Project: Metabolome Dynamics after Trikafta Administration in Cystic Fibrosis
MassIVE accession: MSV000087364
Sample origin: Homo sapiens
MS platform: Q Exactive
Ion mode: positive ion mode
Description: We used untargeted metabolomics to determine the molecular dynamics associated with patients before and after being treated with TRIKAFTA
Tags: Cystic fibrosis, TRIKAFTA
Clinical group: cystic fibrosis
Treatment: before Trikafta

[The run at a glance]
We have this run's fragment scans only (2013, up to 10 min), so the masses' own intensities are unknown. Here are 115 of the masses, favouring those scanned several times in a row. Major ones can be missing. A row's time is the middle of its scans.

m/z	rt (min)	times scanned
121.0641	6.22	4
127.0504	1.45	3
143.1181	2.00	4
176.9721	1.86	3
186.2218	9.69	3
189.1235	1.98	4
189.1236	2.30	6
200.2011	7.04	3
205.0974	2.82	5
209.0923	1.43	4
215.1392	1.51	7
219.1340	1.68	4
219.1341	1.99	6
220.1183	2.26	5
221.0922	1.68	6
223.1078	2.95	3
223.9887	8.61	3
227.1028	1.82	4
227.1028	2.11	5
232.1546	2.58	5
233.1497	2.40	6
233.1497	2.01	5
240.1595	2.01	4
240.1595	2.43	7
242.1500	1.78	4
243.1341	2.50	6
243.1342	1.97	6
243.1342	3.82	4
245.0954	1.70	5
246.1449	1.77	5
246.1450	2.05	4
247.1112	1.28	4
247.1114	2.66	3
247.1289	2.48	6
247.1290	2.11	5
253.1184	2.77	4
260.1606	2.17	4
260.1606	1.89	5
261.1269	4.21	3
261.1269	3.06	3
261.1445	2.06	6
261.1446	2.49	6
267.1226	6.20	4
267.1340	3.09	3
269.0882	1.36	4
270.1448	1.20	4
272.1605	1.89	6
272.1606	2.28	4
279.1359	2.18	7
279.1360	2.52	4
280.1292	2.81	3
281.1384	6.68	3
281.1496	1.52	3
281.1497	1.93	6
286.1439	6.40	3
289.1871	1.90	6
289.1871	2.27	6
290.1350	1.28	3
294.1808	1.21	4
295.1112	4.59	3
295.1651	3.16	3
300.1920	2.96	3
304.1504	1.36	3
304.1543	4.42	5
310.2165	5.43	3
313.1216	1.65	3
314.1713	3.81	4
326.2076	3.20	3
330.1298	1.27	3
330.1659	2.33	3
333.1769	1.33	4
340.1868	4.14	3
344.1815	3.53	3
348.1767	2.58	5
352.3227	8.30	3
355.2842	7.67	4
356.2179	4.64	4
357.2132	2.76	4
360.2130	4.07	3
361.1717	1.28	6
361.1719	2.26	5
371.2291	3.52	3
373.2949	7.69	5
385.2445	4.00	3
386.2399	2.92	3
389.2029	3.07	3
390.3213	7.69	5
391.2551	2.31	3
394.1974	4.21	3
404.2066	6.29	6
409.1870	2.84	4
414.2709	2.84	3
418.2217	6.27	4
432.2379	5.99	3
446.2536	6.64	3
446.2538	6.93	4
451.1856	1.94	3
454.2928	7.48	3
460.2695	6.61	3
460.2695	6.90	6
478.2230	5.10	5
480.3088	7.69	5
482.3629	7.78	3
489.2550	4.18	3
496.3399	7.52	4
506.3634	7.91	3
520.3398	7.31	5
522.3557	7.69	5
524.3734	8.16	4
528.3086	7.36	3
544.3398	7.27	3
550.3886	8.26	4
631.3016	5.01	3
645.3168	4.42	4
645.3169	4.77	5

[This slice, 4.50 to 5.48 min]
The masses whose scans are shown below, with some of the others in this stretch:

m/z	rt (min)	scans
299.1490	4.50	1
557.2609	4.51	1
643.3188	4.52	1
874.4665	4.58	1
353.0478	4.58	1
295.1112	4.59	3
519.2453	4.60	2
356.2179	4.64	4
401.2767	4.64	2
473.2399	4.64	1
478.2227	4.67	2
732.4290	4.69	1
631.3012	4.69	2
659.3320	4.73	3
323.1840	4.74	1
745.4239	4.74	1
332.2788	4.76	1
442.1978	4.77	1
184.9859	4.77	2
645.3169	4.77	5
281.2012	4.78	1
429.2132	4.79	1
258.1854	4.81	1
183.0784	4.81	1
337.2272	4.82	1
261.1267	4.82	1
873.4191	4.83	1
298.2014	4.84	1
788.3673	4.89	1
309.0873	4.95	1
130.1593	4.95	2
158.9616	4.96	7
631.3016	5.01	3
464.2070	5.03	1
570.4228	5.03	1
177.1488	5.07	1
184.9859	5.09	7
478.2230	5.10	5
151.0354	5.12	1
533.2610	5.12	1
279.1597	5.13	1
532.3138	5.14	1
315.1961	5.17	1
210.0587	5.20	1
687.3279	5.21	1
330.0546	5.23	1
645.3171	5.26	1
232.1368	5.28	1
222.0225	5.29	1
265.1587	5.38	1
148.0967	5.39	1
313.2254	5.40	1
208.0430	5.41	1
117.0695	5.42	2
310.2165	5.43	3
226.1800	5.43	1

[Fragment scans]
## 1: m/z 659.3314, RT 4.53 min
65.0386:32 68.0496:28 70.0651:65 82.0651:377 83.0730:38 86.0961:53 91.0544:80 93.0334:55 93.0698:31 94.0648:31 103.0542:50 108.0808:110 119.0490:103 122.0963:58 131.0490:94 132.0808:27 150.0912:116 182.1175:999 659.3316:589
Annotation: [M+H]+ of C38H46N2O8; a weak lead is COC(=O)C1C(OC(=O)C2C(c3ccccc3)C(C(=O)OC3CC4CCC(C3C(=O)OC)N4C)C2c2ccccc2)CC2CCC1N2C or something close to it.
Annotated peaks:
- m/z 70.0651 C4H8N+
- m/z 82.0651 C5H8N+
- m/z 86.0961 C5H12N+
- m/z 91.0544 C7H7+
- m/z 93.0334 C6H5O+
- m/z 103.0542 C8H7+
- m/z 108.0808 C7H10N+
- m/z 119.0490 C8H7O+
- m/z 122.0963 C8H12N+
- m/z 131.0490 C9H7O+
- m/z 150.0912 C9H12NO+
- m/z 182.1175 C10H16NO2+
- m/z 659.3316 C38H47N2O8+ precursor
Possible structures (probability):
- COC(=O)C1C(OC(=O)C2C(c3ccccc3)C(C(=O)OC3CC4CCC(C3C(=O)OC)N4C)C2c2ccccc2)CC2CCC1N2C as [M+H]+, p=0.27
- COC(=O)C1C(OC(=O)C2C(C(=O)OC3CC4CCC(C3C(=O)OC)N4C)C(c3ccccc3)C2c2ccccc2)CC2CCC1N2C as [M+H]+, p=0.24
- Methylecgonine cinnamate, COC(=O)C1C(OC(=O)C=Cc2ccccc2)CC2CCC1N2C as [2M+H]+, p=0.15
- not listed, p=0.34

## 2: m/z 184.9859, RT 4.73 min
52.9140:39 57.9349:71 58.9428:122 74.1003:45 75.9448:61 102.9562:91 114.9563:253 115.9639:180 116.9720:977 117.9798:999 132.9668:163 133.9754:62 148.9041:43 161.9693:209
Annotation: Likely inorganic or metal-containing ion.

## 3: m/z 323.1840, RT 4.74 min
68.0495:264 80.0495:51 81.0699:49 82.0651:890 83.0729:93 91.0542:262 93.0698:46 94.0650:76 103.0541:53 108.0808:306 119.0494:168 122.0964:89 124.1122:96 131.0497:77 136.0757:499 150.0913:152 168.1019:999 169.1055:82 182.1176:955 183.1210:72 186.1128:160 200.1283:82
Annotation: Tentative composition C16H28NaO5+. This ion alone may not settle the call. Some main peaks are unassigned, so the spectrum may be mixed.

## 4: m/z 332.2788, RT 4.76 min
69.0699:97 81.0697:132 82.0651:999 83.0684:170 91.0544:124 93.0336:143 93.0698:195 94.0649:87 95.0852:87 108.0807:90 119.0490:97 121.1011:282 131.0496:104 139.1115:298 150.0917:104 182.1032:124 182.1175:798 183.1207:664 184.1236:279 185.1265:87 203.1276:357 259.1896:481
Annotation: Tentative composition C18H38NO4+. This scan alone may not settle the call.
Annotated peaks:
- m/z 69.0699 C5H9+
- m/z 81.0697 C6H9+
- m/z 91.0544 C7H7+
- m/z 93.0336 C6H5O+
- m/z 93.0698 C7H9+
- m/z 95.0852 C7H11+
- m/z 119.0490 C8H7O+
- m/z 121.1011 C9H13+
- m/z 139.1115 C9H15O+
- m/z 150.0917 C9H12NO+
- m/z 182.1175 C10H16NO2+
- m/z 203.1276 C10H19O4+
- m/z 259.1896 C14H27O4+ (C4H11N lost)

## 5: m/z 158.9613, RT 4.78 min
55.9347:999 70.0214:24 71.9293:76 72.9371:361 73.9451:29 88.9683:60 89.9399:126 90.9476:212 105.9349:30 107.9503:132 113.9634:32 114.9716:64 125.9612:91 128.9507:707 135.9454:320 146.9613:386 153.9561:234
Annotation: Likely salt cluster ion.

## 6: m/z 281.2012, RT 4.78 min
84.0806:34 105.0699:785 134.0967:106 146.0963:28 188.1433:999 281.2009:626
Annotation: Likely 4-ANPP, c1ccc(CCN2CCC(Nc3ccccc3)CC2)cc1 (C19H24N2, [M+H]+).
Annotated peaks:
- m/z 105.0699 C8H9+ from *CCc1ccccc1
- m/z 134.0967 C9H12N+
- m/z 188.1433 C13H18N+ from *C1CCN(CCc2ccccc2)CC1
- m/z 281.2009 C19H25N2+ precursor
Possible structures for C19H24N2 [M+H]+ (probability):
- 4-ANPP, c1ccc(CCN2CCC(Nc3ccccc3)CC2)cc1, p=0.78
- not listed, p=0.22

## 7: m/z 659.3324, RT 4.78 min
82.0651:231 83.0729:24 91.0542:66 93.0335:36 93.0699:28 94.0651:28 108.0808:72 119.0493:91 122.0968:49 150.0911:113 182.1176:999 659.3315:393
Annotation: [M+H]+ of C38H46N2O8; a weak lead is COC(=O)C1C(OC(=O)C2C(c3ccccc3)C(C(=O)OC3CC4CCC(C3C(=O)OC)N4C)C2c2ccccc2)CC2CCC1N2C or something close to it.
Annotated peaks:
- m/z 82.0651 C5H8N+
- m/z 91.0542 C7H7+
- m/z 108.0808 C7H10N+
- m/z 119.0493 C8H7O+
- m/z 122.0968 C8H12N+
- m/z 150.0911 C9H12NO+
- m/z 182.1176 C10H16NO2+
- m/z 659.3315 C38H47N2O8+ precursor
Possible structures (probability):
- COC(=O)C1C(OC(=O)C2C(c3ccccc3)C(C(=O)OC3CC4CCC(C3C(=O)OC)N4C)C2c2ccccc2)CC2CCC1N2C as [M+H]+, p=0.27
- COC(=O)C1C(OC(=O)C2C(C(=O)OC3CC4CCC(C3C(=O)OC)N4C)C(c3ccccc3)C2c2ccccc2)CC2CCC1N2C as [M+H]+, p=0.24
- Methylecgonine cinnamate, COC(=O)C1C(OC(=O)C=Cc2ccccc2)CC2CCC1N2C as [2M+H]+, p=0.15
- not listed, p=0.34

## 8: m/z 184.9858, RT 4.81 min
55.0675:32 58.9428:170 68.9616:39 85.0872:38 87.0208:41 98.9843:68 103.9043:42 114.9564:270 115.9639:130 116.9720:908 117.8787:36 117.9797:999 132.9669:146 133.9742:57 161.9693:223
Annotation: Likely inorganic or metal-containing ion.

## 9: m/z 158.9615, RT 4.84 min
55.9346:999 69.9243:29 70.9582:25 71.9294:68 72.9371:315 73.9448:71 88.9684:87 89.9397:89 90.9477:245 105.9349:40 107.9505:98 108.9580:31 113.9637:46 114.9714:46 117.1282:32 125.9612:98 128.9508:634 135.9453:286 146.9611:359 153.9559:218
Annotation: Likely salt cluster ion.

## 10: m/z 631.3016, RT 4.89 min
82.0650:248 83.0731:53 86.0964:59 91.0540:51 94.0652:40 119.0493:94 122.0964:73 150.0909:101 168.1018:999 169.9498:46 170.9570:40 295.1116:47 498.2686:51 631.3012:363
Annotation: Tentative composition C36H43N2O8+.
Annotated peaks:
- m/z 82.0650 C5H8N+
- m/z 86.0964 C5H12N+
- m/z 91.0540 C7H7+
- m/z 119.0493 C8H7O+
- m/z 122.0964 C8H12N+
- m/z 150.0909 C9H12NO+
- m/z 168.1018 C9H14NO2+
- m/z 295.1116 C22H15O+
- m/z 631.3012 C36H43N2O8+ precursor
Possible structures (probability):
- CN1C2CCC1C(C(=O)O)C(OC(=O)C1C(c3ccccc3)C(C(=O)OC3CC4CCC(C3C(=O)O)N4C)C1c1ccccc1)C2 as [M+H]+ (in silico), p=0.13
- CN1C2CCC1C(C(=O)O)C(OC(=O)C=Cc1ccccc1)C2 as [2M+H]+, p=0.05
- CN1C2CCC1C(C(=O)O)C(OC(=O)C1C(C(=O)OC3CC4CCC(C3C(=O)O)N4C)C(c3ccccc3)C1c1ccccc1)C2 as [M+H]+ (in silico), p=0.03
- not listed, p=0.79

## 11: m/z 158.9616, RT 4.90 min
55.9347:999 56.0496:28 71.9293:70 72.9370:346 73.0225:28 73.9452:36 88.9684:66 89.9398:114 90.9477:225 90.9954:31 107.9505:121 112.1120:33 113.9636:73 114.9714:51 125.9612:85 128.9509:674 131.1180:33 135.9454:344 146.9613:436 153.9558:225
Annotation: Likely salt cluster ion.

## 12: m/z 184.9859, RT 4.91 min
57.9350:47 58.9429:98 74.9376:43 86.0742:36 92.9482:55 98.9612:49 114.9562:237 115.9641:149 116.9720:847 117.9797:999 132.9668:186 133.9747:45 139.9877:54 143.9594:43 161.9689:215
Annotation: Likely inorganic or metal-containing ion.

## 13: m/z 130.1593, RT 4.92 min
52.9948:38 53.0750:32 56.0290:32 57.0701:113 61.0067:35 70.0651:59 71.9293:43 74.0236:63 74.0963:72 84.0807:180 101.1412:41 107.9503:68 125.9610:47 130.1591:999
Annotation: Tentative composition C8H20N+.

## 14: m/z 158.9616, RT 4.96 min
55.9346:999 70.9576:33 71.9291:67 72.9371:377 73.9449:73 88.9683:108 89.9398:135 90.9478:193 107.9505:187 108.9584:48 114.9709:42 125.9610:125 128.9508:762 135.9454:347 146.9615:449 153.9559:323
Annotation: Likely salt cluster ion.

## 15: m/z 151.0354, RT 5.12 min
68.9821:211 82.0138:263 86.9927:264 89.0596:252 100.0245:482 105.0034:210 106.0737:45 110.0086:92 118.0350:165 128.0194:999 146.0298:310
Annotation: Reads as magnesium adduct ion (MgC5H7N2O2+).

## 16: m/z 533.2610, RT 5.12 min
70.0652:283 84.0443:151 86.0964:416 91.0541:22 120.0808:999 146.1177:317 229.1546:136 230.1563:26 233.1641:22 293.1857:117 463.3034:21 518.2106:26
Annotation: Low-mass fragments fit 146.1177 C7H16NO2+, 120.0808 C8H10N+, 86.0964 C5H12N+, 84.0443 C4H6NO+, 70.0652 C4H8N+. Possible markers: 120.0808 (phenylalanine immonium), 86.0964 (leucine or isoleucine immonium), 84.0443 (glutamate or glutamine fragment). Ranked ion formulas (unconfirmed): C26H37N4O8+, score 0.39. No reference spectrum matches.

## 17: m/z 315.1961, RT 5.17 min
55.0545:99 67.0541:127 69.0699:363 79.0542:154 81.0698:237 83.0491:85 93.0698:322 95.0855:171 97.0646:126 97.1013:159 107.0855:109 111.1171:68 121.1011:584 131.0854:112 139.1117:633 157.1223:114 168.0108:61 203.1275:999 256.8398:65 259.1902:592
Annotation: Ion formula C20H27O3+; adduct and structure open.
Annotated peaks:
- m/z 55.0545 C4H7+
- m/z 67.0541 C5H7+
- m/z 69.0699 C5H9+
- m/z 79.0542 C6H7+
- m/z 81.0698 C6H9+
- m/z 83.0491 C5H7O+
- m/z 93.0698 C7H9+
- m/z 95.0855 C7H11+
- m/z 97.0646 C6H9O+
- m/z 97.1013 C7H13+
- m/z 107.0855 C8H11+
- m/z 111.1171 C8H15+
- m/z 121.1011 C9H13+
- m/z 131.0854 C10H11+
- m/z 139.1117 C9H15O+
- m/z 157.1223 C9H17O2+

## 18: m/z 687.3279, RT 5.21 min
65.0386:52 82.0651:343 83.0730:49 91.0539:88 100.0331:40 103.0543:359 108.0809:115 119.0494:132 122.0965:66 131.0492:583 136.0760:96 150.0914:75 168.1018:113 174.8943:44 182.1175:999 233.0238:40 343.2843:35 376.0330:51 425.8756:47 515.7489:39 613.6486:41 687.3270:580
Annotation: Low-mass fragments fit 150.0914 C9H12NO+, 136.0760 C8H10NO+, 122.0965 C8H12N+, 108.0809 C7H10N+, 103.0543 C8H7+, 91.0539 C7H7+, 82.0651 C5H8N+, 65.0386 C5H5+. Ranked ion formulas (unconfirmed): C39H47N2O9+, score 0.17. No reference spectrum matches.

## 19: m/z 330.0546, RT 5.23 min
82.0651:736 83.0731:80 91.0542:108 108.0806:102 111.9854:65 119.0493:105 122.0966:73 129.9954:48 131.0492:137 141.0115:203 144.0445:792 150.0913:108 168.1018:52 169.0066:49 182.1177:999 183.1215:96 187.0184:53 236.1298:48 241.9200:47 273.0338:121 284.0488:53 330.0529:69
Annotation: Tentative composition C15H12N3O4S+. This scan alone may not settle the call.

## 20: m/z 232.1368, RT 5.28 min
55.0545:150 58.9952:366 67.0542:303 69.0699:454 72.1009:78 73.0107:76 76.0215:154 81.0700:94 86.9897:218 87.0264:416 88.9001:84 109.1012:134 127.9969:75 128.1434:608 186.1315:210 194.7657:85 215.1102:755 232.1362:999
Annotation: [M+H]+ of C11H21NO2S; best candidate, uncertain: 2-heptyl-1,3-thiazolidine-4-carboxylic acid, CCCCCCCC1NC(C(=O)O)CS1.
Annotated peaks:
- m/z 55.0545 C4H7+
- m/z 58.9952 C2H3S+
- m/z 67.0542 C5H7+
- m/z 69.0699 C5H9+
- m/z 73.0107 C3H5S+
- m/z 76.0215 C2H6NS+
- m/z 81.0700 C6H9+
- m/z 86.9897 C3H3OS+
- m/z 87.0264 C4H7S+
- m/z 109.1012 C8H13+
- m/z 128.1434 C8H18N+
- m/z 186.1315 C10H20NS+ (CH2O2 lost)
- m/z 215.1102 C11H19O2S+ (NH3 lost)
- m/z 232.1362 C11H22NO2S+ precursor
Possible structures for C11H21NO2S [M+H]+ (probability):
- 2-heptyl-1,3-thiazolidine-4-carboxylic acid, CCCCCCCC1NC(C(=O)O)CS1, p=0.69
- 2-heptan-3-yl-1,3-thiazolidine-4-carboxylic acid, CCCCC(CC)C1NC(C(=O)O)CS1, p=0.03
- not listed, p=0.28

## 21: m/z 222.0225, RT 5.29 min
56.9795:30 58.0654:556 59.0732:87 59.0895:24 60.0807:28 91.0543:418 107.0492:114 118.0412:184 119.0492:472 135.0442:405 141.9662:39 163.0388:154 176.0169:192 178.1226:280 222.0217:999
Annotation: Likely formula C10H7NO3S ([M+H]+, ion C10H8NO3S+).
Annotated peaks:
- m/z 56.9795 C2HS+
- m/z 91.0543 C7H7+
- m/z 107.0492 C7H7O+
- m/z 118.0412 C8H6O+•
- m/z 119.0492 C8H7O+
- m/z 135.0442 C8H7O2+ (C2HNOS lost)
- m/z 163.0388 C9H7O3+ (CHNS lost)
- m/z 176.0169 C9H6NOS+ (CH2O2 lost)
- m/z 222.0217 C10H8NO3S+ precursor
Possible structures for C10H7NO3S [M+H]+ (probability):
- 4-(4-hydroxyphenyl)-1,3-thiazole-2-carboxylic acid, O=C(O)c1nc(-c2ccc(O)cc2)cs1, p=0.07
- Aeruginoic acid, O=C(O)c1csc(-c2ccccc2O)n1, p=0.05
- not listed, p=0.88

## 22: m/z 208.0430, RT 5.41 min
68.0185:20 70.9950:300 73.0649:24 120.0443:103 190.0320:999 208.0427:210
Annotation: Likely formula C10H9NO2S ([M+H]+, ion C10H10NO2S+).
Annotated peaks:
- m/z 70.9950 C3H3S+
- m/z 120.0443 C7H6NO+ (C3H4OS lost)
- m/z 190.0320 C10H8NOS+ (H2O lost)
- m/z 208.0427 C10H10NO2S+ precursor
Possible structures for C10H9NO2S [M+H]+ (probability):
- Aeruginol, OCc1csc(-c2ccccc2O)n1, p=0.07
- 4-[4-(hydroxymethyl)-1,3-thiazol-2-yl]phenol, OCc1csc(-c2ccc(O)cc2)n1, p=0.03
- not listed, p=0.90

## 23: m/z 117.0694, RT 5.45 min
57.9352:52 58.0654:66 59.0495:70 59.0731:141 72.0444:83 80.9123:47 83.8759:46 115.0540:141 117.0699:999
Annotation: Tentative composition C9H9+. May be an in-source fragment.

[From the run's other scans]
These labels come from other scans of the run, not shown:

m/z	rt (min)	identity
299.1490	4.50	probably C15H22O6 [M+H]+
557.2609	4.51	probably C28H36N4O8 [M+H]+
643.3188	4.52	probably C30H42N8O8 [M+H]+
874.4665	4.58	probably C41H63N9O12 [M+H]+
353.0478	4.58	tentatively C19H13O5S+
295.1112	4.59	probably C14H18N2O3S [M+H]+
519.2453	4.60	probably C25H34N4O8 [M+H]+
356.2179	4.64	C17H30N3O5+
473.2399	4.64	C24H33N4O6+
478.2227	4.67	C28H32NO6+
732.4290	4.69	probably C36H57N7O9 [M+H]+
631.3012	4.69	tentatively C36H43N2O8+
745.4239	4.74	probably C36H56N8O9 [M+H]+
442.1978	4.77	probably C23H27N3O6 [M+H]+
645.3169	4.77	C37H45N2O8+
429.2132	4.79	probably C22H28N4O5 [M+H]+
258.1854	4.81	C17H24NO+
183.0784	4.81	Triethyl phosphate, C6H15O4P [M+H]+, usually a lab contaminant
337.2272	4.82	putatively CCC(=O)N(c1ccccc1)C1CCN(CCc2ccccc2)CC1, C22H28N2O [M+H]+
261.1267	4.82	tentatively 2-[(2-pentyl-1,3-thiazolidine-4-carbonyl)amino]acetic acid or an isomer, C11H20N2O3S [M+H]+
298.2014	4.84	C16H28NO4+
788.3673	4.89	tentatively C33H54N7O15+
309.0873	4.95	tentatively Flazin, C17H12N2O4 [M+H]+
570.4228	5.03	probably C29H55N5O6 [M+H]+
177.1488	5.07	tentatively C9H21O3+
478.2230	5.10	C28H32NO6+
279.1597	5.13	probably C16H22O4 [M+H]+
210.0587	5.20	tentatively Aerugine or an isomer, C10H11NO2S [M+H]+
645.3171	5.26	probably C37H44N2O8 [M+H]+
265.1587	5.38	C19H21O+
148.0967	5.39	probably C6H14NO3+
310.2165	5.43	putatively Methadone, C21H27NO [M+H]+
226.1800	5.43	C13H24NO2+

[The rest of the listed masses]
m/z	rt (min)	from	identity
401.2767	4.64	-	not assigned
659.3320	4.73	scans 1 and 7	tentatively COC(=O)C1C(OC(=O)C2C(c3ccccc3)C(C(=O)OC3CC4CCC(C3C(=O)OC)N4C)C2c2ccccc2)CC2CCC1N2C or an isomer, C38H46N2O8 [M+H]+
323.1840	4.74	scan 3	tentatively C16H28NaO5+ (the spectrum may be mixed)
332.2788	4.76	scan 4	tentatively C18H38NO4+
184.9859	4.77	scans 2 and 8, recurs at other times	probably an inorganic or metal-containing ion (perhaps background, or a peak's tail)
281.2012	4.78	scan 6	likely 4-ANPP, C19H24N2 [M+H]+
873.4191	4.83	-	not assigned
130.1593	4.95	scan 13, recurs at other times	tentatively C8H20N+ (perhaps background, or a peak's tail)
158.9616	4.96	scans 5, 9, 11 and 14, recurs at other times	probably a salt cluster ion (perhaps background, or a peak's tail)
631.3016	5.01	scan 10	tentatively C36H43N2O8+
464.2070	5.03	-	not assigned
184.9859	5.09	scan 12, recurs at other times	probably an inorganic or metal-containing ion (perhaps background, or a peak's tail)
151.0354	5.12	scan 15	probably a magnesium adduct ion
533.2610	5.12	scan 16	not assigned
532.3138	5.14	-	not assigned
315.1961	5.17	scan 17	C20H27O3+
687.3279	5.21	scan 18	not assigned
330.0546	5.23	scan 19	tentatively C15H12N3O4S+
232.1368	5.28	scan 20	tentatively 2-heptyl-1,3-thiazolidine-4-carboxylic acid, C11H21NO2S [M+H]+
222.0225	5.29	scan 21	probably C10H7NO3S [M+H]+
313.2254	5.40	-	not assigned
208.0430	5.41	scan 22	probably C10H9NO2S [M+H]+
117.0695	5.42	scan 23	tentatively C9H9+